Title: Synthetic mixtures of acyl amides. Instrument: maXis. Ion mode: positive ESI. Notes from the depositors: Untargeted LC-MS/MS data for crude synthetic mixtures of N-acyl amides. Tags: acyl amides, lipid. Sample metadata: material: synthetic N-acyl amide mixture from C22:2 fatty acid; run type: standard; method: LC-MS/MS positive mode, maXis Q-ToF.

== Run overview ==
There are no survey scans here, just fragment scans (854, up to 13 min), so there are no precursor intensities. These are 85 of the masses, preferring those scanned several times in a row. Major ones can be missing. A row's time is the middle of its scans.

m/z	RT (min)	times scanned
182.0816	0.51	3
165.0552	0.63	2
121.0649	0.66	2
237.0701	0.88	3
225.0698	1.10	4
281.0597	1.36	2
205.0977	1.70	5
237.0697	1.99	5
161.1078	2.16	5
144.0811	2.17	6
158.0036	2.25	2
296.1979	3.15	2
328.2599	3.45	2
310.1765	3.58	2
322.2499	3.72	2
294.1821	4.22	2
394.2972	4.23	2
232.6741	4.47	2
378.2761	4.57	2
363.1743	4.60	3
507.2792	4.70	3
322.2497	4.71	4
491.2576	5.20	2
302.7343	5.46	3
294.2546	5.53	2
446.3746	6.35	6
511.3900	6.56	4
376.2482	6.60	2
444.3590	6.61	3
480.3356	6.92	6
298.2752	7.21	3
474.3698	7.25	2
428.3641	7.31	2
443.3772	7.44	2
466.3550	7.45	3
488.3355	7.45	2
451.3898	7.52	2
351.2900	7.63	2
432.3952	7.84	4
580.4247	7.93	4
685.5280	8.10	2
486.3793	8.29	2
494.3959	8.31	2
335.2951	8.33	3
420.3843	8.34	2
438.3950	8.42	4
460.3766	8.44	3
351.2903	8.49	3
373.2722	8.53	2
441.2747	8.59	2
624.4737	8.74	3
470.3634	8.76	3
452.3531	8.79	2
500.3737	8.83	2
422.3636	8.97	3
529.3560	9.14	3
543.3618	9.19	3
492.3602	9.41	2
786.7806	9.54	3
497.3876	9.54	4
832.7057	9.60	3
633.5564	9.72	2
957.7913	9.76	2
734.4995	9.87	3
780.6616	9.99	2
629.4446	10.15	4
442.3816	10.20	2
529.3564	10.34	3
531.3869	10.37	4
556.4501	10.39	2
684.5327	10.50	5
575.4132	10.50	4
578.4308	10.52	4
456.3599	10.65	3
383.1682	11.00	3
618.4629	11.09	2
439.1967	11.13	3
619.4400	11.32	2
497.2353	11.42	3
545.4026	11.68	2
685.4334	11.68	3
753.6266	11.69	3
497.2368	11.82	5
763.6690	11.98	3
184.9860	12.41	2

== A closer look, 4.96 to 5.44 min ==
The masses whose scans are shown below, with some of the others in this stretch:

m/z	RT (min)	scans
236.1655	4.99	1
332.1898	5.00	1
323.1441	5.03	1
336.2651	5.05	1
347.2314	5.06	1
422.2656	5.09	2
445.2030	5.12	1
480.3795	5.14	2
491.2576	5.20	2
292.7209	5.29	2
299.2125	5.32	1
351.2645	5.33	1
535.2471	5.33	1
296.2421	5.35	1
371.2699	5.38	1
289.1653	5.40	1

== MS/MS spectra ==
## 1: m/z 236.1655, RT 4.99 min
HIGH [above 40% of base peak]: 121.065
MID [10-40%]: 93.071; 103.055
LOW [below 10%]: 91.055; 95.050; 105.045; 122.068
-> Ion formula C14H22NO2+; adduct and structure open. Class: Phenols.

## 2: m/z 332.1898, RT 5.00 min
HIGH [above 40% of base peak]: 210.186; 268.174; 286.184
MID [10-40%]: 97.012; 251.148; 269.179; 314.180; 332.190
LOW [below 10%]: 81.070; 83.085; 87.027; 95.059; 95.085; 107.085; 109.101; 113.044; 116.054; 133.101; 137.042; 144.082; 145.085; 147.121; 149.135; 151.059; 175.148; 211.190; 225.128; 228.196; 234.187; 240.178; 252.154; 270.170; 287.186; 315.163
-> Formula C16H29NO4S ([M+H]+), rings plus double bonds: 3. No structure assigned.

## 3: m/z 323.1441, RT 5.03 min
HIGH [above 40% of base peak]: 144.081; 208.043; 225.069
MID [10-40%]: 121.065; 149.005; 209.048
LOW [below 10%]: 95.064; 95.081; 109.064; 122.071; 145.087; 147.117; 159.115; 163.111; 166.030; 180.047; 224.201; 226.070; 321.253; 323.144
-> Low-mass fragments fit 147.117 C11H15+, 121.065 C8H9O+.

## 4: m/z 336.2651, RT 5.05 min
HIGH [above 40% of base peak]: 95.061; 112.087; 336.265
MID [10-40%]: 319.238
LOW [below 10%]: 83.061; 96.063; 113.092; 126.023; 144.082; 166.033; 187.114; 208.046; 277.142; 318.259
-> Likely formula C19H33N3O2 ([M+H]+, ion C19H34N3O2+). Class: Fatty Acyls.

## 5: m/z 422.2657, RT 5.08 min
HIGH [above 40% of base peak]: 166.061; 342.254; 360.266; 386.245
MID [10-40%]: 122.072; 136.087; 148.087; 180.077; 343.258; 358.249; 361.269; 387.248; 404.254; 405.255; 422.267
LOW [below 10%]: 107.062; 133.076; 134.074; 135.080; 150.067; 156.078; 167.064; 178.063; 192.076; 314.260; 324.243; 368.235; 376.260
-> Likely formula C22H35N3O5 ([M+H]+, ion C22H36N3O5+).

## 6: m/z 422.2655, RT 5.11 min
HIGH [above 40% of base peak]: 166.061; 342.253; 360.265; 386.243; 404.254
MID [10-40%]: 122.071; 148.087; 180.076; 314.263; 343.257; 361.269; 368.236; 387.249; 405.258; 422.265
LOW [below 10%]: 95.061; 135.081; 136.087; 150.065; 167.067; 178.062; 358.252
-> Likely formula C22H35N3O5 ([M+H]+, ion C22H36N3O5+).

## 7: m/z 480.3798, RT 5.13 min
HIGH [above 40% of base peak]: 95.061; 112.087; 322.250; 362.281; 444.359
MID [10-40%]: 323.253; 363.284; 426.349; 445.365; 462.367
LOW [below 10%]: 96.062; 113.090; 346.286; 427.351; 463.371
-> Candidate ion formulas, none certain: C27H50N3O4+, score 0.60. Top candidate: [M+H]+ of C27H49N3O4. Mass differences fit 2 H2O to 444.359, 3 H2O to 426.349. Low-mass fragments fit 112.087 C5H10N3+, 95.061 C5H7N2+.

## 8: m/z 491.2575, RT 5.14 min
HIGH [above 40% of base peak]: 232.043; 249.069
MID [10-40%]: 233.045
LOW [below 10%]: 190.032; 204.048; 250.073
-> Candidate ion formulas, none certain: C26H39N2O5S+, score 0.20.

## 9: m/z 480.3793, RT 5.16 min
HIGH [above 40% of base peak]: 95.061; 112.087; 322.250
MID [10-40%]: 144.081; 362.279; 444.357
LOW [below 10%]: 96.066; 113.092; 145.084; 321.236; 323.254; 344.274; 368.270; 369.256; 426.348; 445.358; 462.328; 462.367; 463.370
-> Candidate ion formulas, none certain: C27H50N3O4+, score 0.38. Low-mass fragments fit 112.087 C5H10N3+, 95.061 C5H7N2+.

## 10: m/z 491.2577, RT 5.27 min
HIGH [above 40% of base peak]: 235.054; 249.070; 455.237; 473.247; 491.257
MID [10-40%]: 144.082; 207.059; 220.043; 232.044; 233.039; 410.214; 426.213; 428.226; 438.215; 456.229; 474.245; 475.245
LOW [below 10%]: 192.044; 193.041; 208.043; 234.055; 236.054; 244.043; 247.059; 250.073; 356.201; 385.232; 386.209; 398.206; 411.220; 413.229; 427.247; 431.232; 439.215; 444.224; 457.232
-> Tentative composition C26H39N2O5S+.

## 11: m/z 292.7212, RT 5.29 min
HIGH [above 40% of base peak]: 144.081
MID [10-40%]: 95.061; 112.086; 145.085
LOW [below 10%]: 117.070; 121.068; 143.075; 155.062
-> Unknown.

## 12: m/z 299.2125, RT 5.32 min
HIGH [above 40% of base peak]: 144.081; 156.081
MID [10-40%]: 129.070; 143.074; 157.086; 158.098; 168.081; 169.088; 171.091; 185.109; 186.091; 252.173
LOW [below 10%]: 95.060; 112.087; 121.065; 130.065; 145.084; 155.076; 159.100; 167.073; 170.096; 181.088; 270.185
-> Likely formula C19H26N2O ([M+H]+, ion C19H27N2O+).

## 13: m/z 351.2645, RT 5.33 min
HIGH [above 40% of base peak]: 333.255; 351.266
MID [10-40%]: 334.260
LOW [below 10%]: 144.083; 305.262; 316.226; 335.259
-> Candidate ion formulas, none certain: C20H35N2O3+, score 0.85. Top candidate: [M+H]+ of C20H34N2O3. Mass differences fit H2O to 333.255.

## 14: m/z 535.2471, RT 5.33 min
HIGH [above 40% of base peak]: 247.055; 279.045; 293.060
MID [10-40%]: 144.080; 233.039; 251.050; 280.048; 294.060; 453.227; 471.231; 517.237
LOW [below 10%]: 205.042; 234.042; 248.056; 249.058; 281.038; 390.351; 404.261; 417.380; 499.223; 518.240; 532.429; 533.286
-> Candidate ion formulas, none certain: C27H39N2O7S+, score 0.15. Mass differences fit H2O to 517.237, CH2O2 + H2O to 471.231.

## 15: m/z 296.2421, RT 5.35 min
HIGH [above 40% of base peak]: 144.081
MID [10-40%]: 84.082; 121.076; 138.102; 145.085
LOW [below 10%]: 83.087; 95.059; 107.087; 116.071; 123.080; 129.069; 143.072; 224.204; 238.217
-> Low-mass fragments fit 138.102 C7H12N3+.

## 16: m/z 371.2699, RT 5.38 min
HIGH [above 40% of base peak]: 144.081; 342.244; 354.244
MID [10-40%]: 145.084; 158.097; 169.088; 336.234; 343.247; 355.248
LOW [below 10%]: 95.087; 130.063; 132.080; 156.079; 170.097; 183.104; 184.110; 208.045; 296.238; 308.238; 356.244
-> Ion formula C23H35N2O2+; adduct and structure open.

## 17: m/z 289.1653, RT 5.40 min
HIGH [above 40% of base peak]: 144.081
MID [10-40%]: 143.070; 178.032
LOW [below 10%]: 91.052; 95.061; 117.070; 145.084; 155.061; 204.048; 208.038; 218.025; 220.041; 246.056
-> Low-mass fragments fit 143.070 C7H11O3+, 95.061 C5H7N2+.

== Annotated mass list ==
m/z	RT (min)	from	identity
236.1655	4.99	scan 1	C14H22NO2+
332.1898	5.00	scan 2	probably C16H29NO4S [M+H]+
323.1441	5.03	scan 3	not assigned
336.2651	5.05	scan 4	probably C19H33N3O2 [M+H]+
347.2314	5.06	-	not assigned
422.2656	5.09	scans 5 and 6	probably C22H35N3O5 [M+H]+
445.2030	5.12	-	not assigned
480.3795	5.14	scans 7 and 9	not assigned
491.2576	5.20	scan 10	tentatively C26H39N2O5S+
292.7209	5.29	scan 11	not assigned
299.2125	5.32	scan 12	probably C19H26N2O [M+H]+
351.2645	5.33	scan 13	not assigned
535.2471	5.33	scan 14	not assigned
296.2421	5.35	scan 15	not assigned
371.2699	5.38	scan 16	C23H35N2O2+
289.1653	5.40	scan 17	not assigned